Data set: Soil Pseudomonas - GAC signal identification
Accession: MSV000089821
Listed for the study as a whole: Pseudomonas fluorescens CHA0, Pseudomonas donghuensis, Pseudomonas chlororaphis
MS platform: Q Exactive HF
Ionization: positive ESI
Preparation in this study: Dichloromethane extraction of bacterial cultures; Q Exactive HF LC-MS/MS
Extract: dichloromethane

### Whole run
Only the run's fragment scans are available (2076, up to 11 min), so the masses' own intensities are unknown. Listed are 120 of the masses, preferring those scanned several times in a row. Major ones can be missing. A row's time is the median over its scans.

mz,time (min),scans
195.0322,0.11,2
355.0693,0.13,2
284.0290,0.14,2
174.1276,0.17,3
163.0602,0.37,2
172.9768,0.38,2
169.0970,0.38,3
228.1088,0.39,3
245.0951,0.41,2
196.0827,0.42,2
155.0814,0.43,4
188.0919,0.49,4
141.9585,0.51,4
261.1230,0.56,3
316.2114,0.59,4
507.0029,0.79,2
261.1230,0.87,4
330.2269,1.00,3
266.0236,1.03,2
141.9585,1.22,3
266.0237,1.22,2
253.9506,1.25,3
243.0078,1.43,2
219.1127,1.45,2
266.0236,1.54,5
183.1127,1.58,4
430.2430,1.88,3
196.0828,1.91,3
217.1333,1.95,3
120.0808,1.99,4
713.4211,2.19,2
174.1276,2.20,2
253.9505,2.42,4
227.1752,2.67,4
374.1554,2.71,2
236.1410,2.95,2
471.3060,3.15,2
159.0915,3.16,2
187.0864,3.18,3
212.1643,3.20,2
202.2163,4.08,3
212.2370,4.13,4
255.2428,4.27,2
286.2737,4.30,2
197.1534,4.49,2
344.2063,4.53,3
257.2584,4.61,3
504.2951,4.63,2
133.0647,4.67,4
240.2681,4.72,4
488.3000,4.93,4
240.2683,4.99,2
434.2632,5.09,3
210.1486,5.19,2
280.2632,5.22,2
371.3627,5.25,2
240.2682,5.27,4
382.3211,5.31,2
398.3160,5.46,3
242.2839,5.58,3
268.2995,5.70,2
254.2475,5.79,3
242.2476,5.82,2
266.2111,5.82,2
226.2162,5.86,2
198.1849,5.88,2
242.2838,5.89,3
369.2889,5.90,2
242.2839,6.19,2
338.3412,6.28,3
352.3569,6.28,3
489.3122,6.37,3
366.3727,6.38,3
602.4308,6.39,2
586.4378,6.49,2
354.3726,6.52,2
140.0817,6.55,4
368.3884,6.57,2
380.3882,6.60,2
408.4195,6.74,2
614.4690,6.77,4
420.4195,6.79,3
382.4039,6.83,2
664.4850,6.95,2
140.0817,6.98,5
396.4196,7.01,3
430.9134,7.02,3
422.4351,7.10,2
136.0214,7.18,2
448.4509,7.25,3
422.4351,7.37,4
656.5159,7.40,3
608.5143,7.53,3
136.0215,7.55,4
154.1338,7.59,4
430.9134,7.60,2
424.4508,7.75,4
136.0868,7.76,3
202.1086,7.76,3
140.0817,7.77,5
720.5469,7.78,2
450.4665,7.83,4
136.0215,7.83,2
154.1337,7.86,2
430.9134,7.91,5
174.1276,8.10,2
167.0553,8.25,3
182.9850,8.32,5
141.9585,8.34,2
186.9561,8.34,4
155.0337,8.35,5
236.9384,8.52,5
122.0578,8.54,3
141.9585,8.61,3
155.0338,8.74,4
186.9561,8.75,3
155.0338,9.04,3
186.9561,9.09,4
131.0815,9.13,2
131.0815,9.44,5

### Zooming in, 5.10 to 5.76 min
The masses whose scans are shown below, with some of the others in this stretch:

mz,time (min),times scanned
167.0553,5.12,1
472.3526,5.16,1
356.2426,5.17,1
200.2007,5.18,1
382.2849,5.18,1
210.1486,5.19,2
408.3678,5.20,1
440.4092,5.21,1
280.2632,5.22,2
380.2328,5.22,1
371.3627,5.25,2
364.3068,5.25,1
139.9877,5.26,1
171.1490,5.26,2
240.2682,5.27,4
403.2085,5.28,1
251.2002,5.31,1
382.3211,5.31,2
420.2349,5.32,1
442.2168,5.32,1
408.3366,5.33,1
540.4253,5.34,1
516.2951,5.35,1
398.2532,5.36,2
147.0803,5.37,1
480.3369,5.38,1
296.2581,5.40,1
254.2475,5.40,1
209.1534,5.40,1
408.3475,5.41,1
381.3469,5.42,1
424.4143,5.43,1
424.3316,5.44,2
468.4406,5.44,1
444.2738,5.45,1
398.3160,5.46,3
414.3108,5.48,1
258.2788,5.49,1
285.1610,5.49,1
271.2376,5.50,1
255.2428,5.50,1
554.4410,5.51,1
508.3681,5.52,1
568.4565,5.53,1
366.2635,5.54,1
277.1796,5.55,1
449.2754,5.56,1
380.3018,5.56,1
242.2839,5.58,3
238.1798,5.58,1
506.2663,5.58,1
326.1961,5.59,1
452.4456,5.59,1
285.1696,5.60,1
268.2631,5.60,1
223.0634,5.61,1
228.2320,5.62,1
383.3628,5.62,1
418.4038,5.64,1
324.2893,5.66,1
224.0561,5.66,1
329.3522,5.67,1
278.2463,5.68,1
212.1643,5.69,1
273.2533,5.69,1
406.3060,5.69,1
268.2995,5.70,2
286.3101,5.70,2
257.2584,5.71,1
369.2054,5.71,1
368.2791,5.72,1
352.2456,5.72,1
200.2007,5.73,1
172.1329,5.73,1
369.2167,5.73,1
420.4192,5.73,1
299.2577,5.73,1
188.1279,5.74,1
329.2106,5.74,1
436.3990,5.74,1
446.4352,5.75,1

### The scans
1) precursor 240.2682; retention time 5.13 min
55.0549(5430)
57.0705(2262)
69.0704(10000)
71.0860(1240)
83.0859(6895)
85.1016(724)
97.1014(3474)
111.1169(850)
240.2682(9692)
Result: Composition C16H34N+; not identified further.
Peaks: 240.2682: C16H34N+ precursor; 111.1169: C8H15+; 97.1014: C7H13+; 85.1016: C6H13+; 83.0859: C6H11+; 71.0860: C5H11+; 69.0704: C5H9+; 57.0705: C4H9+; 55.0549: C4H7+

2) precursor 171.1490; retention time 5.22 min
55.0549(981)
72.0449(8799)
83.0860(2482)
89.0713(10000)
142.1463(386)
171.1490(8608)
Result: Likely formula C9H18N2O ([M+H]+, ion C9H19N2O+).
Structure candidates for C9H18N2O [M+H]+, most likely first: 3-Cyclohexyl-1,1-dimethylurea, CN(C)C(=O)NC1CCCCC1 (28%); not listed (72%)
Peaks: 171.1490: C9H19N2O+ precursor; 89.0713: C3H9N2O+ (C6H10 lost); 83.0860: C6H11+ (C3H8N2O lost); 72.0449: C3H6NO+ (C6H13N lost); 55.0549: C4H7+

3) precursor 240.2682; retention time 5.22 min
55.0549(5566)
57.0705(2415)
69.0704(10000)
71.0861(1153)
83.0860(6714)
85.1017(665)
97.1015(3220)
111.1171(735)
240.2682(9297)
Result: Composition C16H34N+; not identified further.
Peaks: 240.2682: C16H34N+ precursor; 111.1171: C8H15+; 97.1015: C7H13+; 85.1017: C6H13+; 83.0860: C6H11+; 71.0861: C5H11+; 69.0704: C5H9+; 57.0705: C4H9+; 55.0549: C4H7+

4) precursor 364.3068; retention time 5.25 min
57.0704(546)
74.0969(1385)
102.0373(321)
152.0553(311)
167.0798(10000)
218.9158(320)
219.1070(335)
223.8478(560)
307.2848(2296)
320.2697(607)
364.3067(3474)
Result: Low-mass fragments fit 74.0969 C4H12N+, 57.0704 C4H9+.

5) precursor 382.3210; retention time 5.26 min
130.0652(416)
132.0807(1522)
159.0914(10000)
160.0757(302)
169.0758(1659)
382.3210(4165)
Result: Best formula C25H39N3 as [M+H]+; not identified further.
Peaks: 382.3210: C25H40N3+ precursor; 169.0758: C11H9N2+; 159.0914: C10H11N2+; 132.0807: C9H10N+; 130.0652: C9H8N+

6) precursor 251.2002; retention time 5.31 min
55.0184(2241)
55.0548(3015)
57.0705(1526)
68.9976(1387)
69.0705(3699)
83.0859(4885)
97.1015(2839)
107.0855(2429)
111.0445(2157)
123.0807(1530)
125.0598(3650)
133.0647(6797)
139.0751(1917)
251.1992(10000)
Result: Low-mass fragments fit 125.0598 C7H9O2+, 123.0807 C8H11O+, 111.0445 C6H7O2+, 107.0855 C8H11+, 97.1015 C7H13+, 83.0859 C6H11+.

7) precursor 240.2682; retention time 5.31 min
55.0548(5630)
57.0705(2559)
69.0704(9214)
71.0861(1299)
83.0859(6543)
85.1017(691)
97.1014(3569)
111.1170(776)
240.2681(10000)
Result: Composition C16H34N+; not identified further.
Peaks: 240.2681: C16H34N+ precursor; 111.1170: C8H15+; 97.1014: C7H13+; 85.1017: C6H13+; 83.0859: C6H11+; 71.0861: C5H11+; 69.0704: C5H9+; 57.0705: C4H9+; 55.0548: C4H7+

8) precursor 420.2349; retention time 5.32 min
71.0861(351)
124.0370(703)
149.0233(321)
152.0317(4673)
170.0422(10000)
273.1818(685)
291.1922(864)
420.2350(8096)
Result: Likely formula C21H35NO6 ([M+Na]+, ion C21H35NNaO6+). Class: Carboxylic acids and derivatives.
Peaks: 420.2350: C21H35NNaO6+ precursor; 273.1818: C16H26NaO2+; 170.0422: C5H9NNaO4+; 152.0317: C5H7NNaO3+; 124.0370: C4H7NNaO2+

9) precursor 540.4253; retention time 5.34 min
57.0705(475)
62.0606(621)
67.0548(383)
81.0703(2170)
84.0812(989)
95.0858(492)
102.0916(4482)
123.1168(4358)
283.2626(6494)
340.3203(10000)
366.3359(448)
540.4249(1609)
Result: Composition C31H58NO6+; not identified further. Class: Fatty Acyls.
Peaks: 540.4249: C31H58NO6+ precursor; 366.3359: C23H44NO2+; 340.3203: C21H42NO2+; 283.2626: C18H35O2+; 123.1168: C9H15+; 102.0916: C5H12NO+; 95.0858: C7H11+; 84.0812: C5H10N+; 81.0703: C6H9+; 62.0606: C2H8NO+; 57.0705: C4H9+

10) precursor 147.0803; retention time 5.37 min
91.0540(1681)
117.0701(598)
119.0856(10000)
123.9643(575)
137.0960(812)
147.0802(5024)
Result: Composition C10H11O+; not identified further. Class: Benzene and substituted derivatives.
Peaks: 147.0802: C10H11O+ precursor; 119.0856: C9H11+ (CO lost); 117.0701: C9H9+ (CH2O lost); 91.0540: C7H7+ (C3H4O lost)

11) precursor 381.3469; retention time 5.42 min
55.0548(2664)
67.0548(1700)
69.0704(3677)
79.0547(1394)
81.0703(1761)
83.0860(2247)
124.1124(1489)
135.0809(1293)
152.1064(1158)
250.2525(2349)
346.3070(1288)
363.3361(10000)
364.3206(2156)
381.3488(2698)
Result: Composition C23H45N2O2+; not identified further.
Peaks: 381.3488: C23H45N2O2+ precursor; 364.3206: C23H42NO2+ (NH3 lost); 250.2525: C17H32N+; 152.1064: C9H14NO+; 135.0809: C9H11O+; 124.1124: C8H14N+; 83.0860: C6H11+; 81.0703: C6H9+; 79.0547: C6H7+; 69.0704: C5H9+; 67.0548: C5H7+; 55.0548: C4H7+

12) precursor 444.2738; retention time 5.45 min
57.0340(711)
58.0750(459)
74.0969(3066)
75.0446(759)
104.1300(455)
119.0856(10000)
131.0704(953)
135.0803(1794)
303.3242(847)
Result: Level 4: C26H38NO5+.
Peaks: 135.0803: C9H11O+; 131.0704: C6H11O3+; 119.0856: C9H11+; 75.0446: C3H7O2+; 74.0969: C4H12N+; 57.0340: C3H5O+

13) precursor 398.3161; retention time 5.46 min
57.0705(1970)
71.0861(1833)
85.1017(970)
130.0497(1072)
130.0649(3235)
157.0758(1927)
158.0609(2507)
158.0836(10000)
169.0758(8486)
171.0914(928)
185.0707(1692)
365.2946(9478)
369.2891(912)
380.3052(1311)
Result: Neutral losses: H2O to 380.3052. Ranked ion formulas (unconfirmed): C25H40N3O+ 0.88. If right, neutral C25H39N3O, [M+H]+. Assuming C25H40N3O+: fragment formulas: 380.3052 C25H38N3+, 185.0707 C11H9N2O+, 171.0914 C11H11N2+, 169.0758 C11H9N2+, 158.0609 C10H8NO+, 157.0758 C10H9N2+, 130.0649 C9H8N+, 85.1017 C6H13+, 71.0861 C5H11+, 57.0705 C4H9+.

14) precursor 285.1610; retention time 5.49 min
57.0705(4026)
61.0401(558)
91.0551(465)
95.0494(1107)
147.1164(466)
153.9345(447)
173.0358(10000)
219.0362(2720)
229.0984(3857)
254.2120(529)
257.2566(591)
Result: Likely formula C15H25O3P ([M+H]+, ion C15H26O3P+). Class: Benzene and substituted derivatives.
Structure candidates for C15H25O3P [M+H]+, most likely first: (2,4-ditert-butylphenoxy)-methylphosphinic acid, CC(C)(C)c1ccc(OP(C)(=O)O)c(C(C)(C)C)c1 (32%); (2,4-ditert-butylphenyl) methyl hydrogen phosphite, COP(O)Oc1ccc(C(C)(C)C)cc1C(C)(C)C (18%); not listed (50%)
Peaks: 229.0984: C11H18O3P+ (C4H8 lost); 173.0358: C7H10O3P+; 147.1164: C11H15+; 91.0551: C7H7+; 57.0705: C4H9+

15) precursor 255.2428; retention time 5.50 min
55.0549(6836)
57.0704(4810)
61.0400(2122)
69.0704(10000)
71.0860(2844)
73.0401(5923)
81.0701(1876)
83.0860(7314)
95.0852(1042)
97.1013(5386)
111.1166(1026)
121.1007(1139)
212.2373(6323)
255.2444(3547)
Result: Ion formula probably C15H31N2O+.
Peaks: 255.2444: C15H31N2O+ precursor; 212.2373: C14H30N+ (HNCO lost); 121.1007: C9H13+; 111.1166: C8H15+; 97.1013: C7H13+; 95.0852: C7H11+; 83.0860: C6H11+; 81.0701: C6H9+; 73.0401: C2H5N2O+; 71.0860: C5H11+; 69.0704: C5H9+; 57.0704: C4H9+; 55.0549: C4H7+

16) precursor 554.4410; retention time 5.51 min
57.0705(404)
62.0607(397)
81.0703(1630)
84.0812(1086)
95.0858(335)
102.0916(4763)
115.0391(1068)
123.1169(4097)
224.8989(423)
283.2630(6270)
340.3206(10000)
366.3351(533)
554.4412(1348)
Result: Composition C32H60NO6+; not identified further.
Peaks: 554.4412: C32H60NO6+ precursor; 340.3206: C21H42NO2+; 283.2630: C18H35O2+; 123.1169: C9H15+; 115.0391: C5H7O3+; 102.0916: C5H12NO+; 84.0812: C5H10N+; 81.0703: C6H9+; 57.0705: C4H9+

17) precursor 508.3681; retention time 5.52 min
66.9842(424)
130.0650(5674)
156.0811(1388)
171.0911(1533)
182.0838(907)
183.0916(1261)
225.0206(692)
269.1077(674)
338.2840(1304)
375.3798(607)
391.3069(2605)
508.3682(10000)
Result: Low-mass fragments fit 156.0811 C11H10N+, 130.0650 C9H8N+.

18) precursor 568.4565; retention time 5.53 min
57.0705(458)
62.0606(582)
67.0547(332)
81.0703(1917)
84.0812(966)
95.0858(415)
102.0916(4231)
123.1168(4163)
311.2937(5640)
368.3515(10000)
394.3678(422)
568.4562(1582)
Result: Composition C33H62NO6+; not identified further. Class: Fatty Acyls.
Peaks: 568.4562: C33H62NO6+ precursor; 394.3678: C25H48NO2+; 368.3515: C23H46NO2+; 311.2937: C20H39O2+; 123.1168: C9H15+; 102.0916: C5H12NO+; 95.0858: C7H11+; 84.0812: C5H10N+; 81.0703: C6H9+; 62.0606: C2H8NO+; 57.0705: C4H9+

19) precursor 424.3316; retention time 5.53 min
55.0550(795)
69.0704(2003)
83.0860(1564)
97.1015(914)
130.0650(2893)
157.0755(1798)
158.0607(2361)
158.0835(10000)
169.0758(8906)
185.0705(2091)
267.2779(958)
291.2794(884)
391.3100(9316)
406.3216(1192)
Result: Ion formula probably C27H42N3O+.
Peaks: 406.3216: C27H40N3+ (H2O lost); 291.2794: C19H35N2+; 185.0705: C11H9N2O+; 169.0758: C11H9N2+; 158.0835: C10H10N2+•; 158.0607: C10H8NO+; 157.0755: C10H9N2+; 130.0650: C9H8N+; 97.1015: C7H13+; 83.0860: C6H11+; 69.0704: C5H9+; 55.0550: C4H7+

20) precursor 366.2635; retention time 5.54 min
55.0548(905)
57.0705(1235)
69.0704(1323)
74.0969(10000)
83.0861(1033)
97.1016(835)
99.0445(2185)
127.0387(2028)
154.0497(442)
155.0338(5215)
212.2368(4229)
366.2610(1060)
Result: Composition C21H36NO4+; not identified further.
Peaks: 366.2610: C21H36NO4+ precursor; 212.2368: C14H30N+; 155.0338: C7H7O4+; 154.0497: C7H8NO3+; 127.0387: C6H7O3+; 99.0445: C5H7O2+; 97.1016: C7H13+; 83.0861: C6H11+; 74.0969: C4H12N+; 69.0704: C5H9+; 57.0705: C4H9+; 55.0548: C4H7+

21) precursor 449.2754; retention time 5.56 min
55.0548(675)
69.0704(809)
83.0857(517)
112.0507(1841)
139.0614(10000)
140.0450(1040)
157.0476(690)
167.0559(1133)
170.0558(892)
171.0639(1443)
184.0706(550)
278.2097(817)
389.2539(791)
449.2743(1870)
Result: Low-mass fragments fit 170.0558 C6H8N3O3+, 139.0614 C5H7N4O+, 112.0507 C4H6N3O+, 83.0857 C6H11+, 69.0704 C5H9+, 55.0548 C4H7+.

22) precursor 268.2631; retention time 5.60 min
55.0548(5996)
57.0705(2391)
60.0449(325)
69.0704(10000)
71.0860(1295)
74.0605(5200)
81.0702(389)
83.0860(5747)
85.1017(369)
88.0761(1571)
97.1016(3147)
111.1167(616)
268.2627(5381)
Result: Likely formula C17H33NO ([M+H]+, ion C17H34NO+).
Structure candidates for C17H33NO [M+H]+, most likely first: azacyclooctadecan-2-one, O=C1CCCCCCCCCCCCCCCCN1 (21%); not listed (79%)
Peaks: 268.2627: C17H34NO+ precursor; 111.1167: C8H15+; 97.1016: C7H13+; 88.0761: C4H10NO+; 83.0860: C6H11+; 74.0605: C3H8NO+; 71.0860: C5H11+; 69.0704: C5H9+; 57.0705: C4H9+; 55.0548: C4H7+

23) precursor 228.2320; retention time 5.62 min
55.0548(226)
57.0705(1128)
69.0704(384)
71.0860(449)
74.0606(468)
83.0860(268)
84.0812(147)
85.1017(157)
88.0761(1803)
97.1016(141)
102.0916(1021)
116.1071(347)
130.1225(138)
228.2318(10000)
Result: Tetradecanamide, CCCCCCCCCCCCCC(N)=O or a close isomer (C14H29NO, [M+H]+). Class: Fatty Acyls.
Peaks: 228.2318: C14H30NO+ precursor; 130.1225: C7H16NO+ (C7H14 lost); 116.1071: C6H14NO+; 102.0916: C5H12NO+; 97.1016: C7H13+; 88.0761: C4H10NO+; 85.1017: C6H13+; 84.0812: C5H10N+; 83.0860: C6H11+; 74.0606: C3H8NO+; 71.0860: C5H11+; 69.0704: C5H9+; 57.0705: C4H9+; 55.0548: C4H7+

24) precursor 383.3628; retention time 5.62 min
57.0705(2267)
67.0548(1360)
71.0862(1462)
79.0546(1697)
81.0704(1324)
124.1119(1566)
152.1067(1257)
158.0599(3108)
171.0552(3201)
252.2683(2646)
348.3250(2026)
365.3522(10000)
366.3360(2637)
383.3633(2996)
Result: Likely formula C23H46N2O2 ([M+H]+, ion C23H47N2O2+).
Peaks: 383.3633: C23H47N2O2+ precursor; 366.3360: C23H44NO2+ (NH3 lost); 365.3522: C23H45N2O+ (H2O lost); 252.2683: C17H34N+; 152.1067: C9H14NO+; 124.1119: C8H14N+; 81.0704: C6H9+; 79.0546: C6H7+; 71.0862: C5H11+; 67.0548: C5H7+; 57.0705: C4H9+

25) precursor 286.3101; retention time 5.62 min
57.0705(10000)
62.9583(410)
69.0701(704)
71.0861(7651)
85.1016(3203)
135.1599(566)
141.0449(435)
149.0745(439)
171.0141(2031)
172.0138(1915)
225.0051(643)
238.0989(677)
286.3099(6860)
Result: Composition C18H40NO+; not identified further.
Peaks: 286.3099: C18H40NO+ precursor; 85.1016: C6H13+; 71.0861: C5H11+; 69.0701: C5H9+; 57.0705: C4H9+

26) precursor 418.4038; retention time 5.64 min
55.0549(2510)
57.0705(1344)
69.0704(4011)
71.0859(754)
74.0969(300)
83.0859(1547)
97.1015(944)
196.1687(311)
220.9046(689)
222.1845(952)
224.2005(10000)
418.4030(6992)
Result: Composition C28H52NO+; not identified further.
Peaks: 418.4030: C28H52NO+ precursor; 224.2005: C14H26NO+; 222.1845: C14H24NO+; 97.1015: C7H13+; 83.0859: C6H11+; 71.0859: C5H11+; 69.0704: C5H9+; 57.0705: C4H9+; 55.0549: C4H7+

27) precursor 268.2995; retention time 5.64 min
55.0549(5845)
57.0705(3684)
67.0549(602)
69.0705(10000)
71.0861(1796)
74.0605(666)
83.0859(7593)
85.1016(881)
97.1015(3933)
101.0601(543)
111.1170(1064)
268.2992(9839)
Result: Composition C18H38N+; not identified further.
Peaks: 268.2992: C18H38N+ precursor; 111.1170: C8H15+; 97.1015: C7H13+; 85.1016: C6H13+; 83.0859: C6H11+; 71.0861: C5H11+; 69.0705: C5H9+; 67.0549: C5H7+; 57.0705: C4H9+; 55.0549: C4H7+

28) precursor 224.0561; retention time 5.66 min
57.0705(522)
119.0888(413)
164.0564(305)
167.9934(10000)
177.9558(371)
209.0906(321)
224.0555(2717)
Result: Likely formula C11H13NS2 ([M+H]+, ion C11H14NS2+). Class: Benzothiazoles.
Structure candidates for C11H13NS2 [M+H]+, most likely first: Butylcaptax, CCCCSc1nc2ccccc2s1 (24%); 2-tert-butylsulfanyl-1,3-benzothiazole, CC(C)(C)Sc1nc2ccccc2s1 (7%); 2-(2-methylpropylsulfanyl)-1,3-benzothiazole, CC(C)CSc1nc2ccccc2s1 (5%); not listed (64%)
Peaks: 224.0555: C11H14NS2+ precursor; 167.9934: C7H6NS2+ (C4H8 lost); 57.0705: C4H9+

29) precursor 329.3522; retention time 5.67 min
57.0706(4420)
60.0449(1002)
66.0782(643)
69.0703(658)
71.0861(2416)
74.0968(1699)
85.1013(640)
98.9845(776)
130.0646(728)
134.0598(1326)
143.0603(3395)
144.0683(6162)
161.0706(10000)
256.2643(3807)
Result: Low-mass fragments fit 85.1013 C6H13+, 74.0968 C4H12N+, 71.0861 C5H11+, 69.0703 C5H9+, 60.0449 C2H6NO+.

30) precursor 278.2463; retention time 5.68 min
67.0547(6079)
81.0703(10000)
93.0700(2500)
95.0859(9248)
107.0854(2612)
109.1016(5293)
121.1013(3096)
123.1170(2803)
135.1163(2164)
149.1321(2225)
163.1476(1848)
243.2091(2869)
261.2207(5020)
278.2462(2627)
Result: Tentatively the lipid FA 18:3 amide (C18H31NO, [M+H]+).
Peaks: 278.2462: C18H32NO+ precursor; 261.2207: C18H29O+ (NH3 lost); 163.1476: C12H19+; 149.1321: C11H17+; 135.1163: C10H15+; 123.1170: C9H15+; 121.1013: C9H13+; 109.1016: C8H13+; 107.0854: C8H11+; 95.0859: C7H11+; 93.0700: C7H9+; 81.0703: C6H9+; 67.0547: C5H7+

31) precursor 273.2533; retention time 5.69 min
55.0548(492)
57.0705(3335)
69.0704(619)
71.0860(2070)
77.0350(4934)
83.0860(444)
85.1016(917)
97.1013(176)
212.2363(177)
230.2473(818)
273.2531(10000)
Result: Composition C15H33N2O2+; not identified further.
Peaks: 273.2531: C15H33N2O2+ precursor; 230.2473: C14H32NO+ (HNCO lost); 85.1016: C6H13+; 83.0860: C6H11+; 71.0860: C5H11+; 69.0704: C5H9+; 57.0705: C4H9+; 55.0548: C4H7+

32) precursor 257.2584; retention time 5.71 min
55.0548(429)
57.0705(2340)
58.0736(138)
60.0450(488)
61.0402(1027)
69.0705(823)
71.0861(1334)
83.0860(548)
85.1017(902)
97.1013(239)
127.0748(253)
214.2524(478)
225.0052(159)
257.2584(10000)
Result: Likely formula C15H32N2O ([M+H]+, ion C15H33N2O+).
Structure candidates for C15H32N2O [M+H]+, most likely first: tetradecylurea, CCCCCCCCCCCCCCNC(N)=O (6%); 12-methyltridecylurea, CC(C)CCCCCCCCCCCNC(N)=O (6%); N-methyl-N-tetradecylnitrous amide, CCCCCCCCCCCCCCN(C)N=O (6%); not listed (82%)
Peaks: 257.2584: C15H33N2O+ precursor; 214.2524: C14H32N+ (HNCO lost); 97.1013: C7H13+; 85.1017: C6H13+; 83.0860: C6H11+; 71.0861: C5H11+; 69.0705: C5H9+; 60.0450: C2H6NO+; 57.0705: C4H9+; 55.0548: C4H7+

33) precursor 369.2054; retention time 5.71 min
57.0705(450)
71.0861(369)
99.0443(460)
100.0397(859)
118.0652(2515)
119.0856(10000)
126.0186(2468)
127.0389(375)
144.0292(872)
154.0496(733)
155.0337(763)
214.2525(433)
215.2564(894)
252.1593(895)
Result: Low-mass fragments fit 154.0496 C7H8NO3+, 144.0292 C5H6NO4+, 126.0186 C5H4NO3+, 119.0856 C9H11+, 118.0652 C8H8N+, 100.0397 C4H6NO2+.

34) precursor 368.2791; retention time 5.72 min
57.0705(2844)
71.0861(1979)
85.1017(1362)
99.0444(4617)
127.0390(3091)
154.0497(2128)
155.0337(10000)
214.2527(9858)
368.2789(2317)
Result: Composition C21H38NO4+; not identified further.
Peaks: 368.2789: C21H38NO4+ precursor; 214.2527: C14H32N+; 155.0337: C7H7O4+; 154.0497: C7H8NO3+; 127.0390: C6H7O3+; 99.0444: C5H7O2+; 85.1017: C6H13+; 71.0861: C5H11+; 57.0705: C4H9+

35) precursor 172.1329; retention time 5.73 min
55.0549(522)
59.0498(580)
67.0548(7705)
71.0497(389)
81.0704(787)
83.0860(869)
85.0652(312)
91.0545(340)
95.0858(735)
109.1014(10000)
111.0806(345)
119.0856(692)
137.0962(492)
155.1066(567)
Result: Composition C9H18NO2+; not identified further.
Peaks: 155.1066: C9H15O2+ (NH3 lost); 137.0962: C9H13O+ (H2O + NH3 lost); 119.0856: C9H11+ (2 H2O + NH3 lost); 109.1014: C8H13+ (CH5NO2 lost); 95.0858: C7H11+ (C2H7NO2 lost); 83.0860: C6H11+ (C3H7NO2 lost); 81.0704: C6H9+ (C3H9NO2 lost); 67.0548: C5H7+; 59.0498: C3H7O+; 55.0549: C4H7+

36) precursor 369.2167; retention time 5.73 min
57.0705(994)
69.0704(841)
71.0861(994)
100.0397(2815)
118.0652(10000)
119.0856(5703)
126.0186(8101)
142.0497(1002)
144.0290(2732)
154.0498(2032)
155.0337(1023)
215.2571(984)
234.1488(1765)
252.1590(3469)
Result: Likely formula C22H28N2O3 ([M+H]+, ion C22H29N2O3+).
Peaks: 252.1590: C14H22NO3+; 234.1488: C14H20NO2+; 154.0498: C7H8NO3+; 142.0497: C6H8NO3+; 126.0186: C5H4NO3+; 119.0856: C9H11+; 118.0652: C8H8N+; 100.0397: C4H6NO2+; 71.0861: C5H11+; 69.0704: C5H9+; 57.0705: C4H9+

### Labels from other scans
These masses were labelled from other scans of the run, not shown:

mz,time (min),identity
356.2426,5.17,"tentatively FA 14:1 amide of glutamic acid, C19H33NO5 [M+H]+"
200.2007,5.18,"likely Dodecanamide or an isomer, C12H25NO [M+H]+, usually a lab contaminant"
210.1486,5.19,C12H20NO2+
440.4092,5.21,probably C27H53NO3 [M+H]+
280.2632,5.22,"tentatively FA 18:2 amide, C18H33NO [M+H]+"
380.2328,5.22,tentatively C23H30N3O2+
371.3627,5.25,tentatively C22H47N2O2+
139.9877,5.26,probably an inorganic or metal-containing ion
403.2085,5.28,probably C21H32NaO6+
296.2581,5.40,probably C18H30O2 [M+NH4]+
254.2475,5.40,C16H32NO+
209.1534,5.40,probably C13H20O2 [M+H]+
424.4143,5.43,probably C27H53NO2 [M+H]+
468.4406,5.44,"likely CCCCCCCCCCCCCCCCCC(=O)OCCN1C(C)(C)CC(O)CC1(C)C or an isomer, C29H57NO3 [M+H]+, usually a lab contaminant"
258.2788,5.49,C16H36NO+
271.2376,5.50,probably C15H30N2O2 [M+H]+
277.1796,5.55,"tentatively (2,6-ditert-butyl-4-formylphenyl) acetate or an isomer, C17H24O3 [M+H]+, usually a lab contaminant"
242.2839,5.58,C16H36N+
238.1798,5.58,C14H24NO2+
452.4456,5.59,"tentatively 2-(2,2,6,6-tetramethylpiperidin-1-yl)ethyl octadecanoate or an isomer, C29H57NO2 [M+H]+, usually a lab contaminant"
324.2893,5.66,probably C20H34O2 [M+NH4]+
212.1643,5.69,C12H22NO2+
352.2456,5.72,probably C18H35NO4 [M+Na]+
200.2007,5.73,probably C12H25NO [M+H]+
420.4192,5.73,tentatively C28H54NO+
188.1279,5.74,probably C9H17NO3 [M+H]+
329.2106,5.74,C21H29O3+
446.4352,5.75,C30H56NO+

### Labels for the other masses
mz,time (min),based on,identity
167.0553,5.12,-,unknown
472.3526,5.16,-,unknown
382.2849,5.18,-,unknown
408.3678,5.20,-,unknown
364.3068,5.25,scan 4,unknown
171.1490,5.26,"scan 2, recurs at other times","probably C9H18N2O [M+H]+ (perhaps background, or a peak's tail)"
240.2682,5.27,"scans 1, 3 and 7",C16H34N+
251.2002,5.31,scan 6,unknown
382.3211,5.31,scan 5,probably C25H39N3 [M+H]+
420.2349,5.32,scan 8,probably C21H35NO6 [M+Na]+
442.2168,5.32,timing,probably [M+2Na-H]+ of the molecule that gives 420.2349 (C21H35NO6)
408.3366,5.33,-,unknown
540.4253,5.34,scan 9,C31H58NO6+
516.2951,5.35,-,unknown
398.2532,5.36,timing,probably [M+H]+ of the molecule that gives 420.2349 (C21H35NO6)
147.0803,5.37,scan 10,C10H11O+
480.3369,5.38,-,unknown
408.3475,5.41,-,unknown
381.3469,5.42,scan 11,C23H45N2O2+
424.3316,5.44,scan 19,tentatively C27H42N3O+
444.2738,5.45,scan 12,C26H38NO5+
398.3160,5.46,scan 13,unknown
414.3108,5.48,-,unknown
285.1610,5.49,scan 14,probably C15H25O3P [M+H]+
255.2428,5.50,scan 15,tentatively C15H31N2O+
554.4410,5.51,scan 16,C32H60NO6+
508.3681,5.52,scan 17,unknown
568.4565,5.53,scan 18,C33H62NO6+
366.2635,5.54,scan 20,C21H36NO4+
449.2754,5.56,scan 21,unknown
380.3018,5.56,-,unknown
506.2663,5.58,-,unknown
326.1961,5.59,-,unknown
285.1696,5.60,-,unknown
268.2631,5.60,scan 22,probably C17H33NO [M+H]+
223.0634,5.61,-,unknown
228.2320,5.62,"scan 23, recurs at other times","Tetradecanamide or an isomer, C14H29NO [M+H]+, usually a lab contaminant (perhaps background, or a peak's tail)"
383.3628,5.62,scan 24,probably C23H46N2O2 [M+H]+
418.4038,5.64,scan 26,C28H52NO+
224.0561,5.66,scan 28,probably C11H13NS2 [M+H]+
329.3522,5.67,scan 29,unknown
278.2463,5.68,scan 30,"tentatively FA 18:3 amide, C18H31NO [M+H]+"
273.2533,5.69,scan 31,C15H33N2O2+
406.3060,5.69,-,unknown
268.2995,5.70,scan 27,C18H38N+
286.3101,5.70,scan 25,C18H40NO+
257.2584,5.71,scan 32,probably C15H32N2O [M+H]+
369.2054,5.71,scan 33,unknown
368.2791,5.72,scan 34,C21H38NO4+
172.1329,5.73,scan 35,C9H18NO2+
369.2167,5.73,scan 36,probably C22H28N2O3 [M+H]+
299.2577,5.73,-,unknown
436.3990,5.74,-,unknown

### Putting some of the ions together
- At 5.32 min, 3 masses probably come from one molecule, C21H35NO6: 420.2349 [M+Na]+, 398.2532 [M+H]+ and 442.2168 [M+2Na-H]+.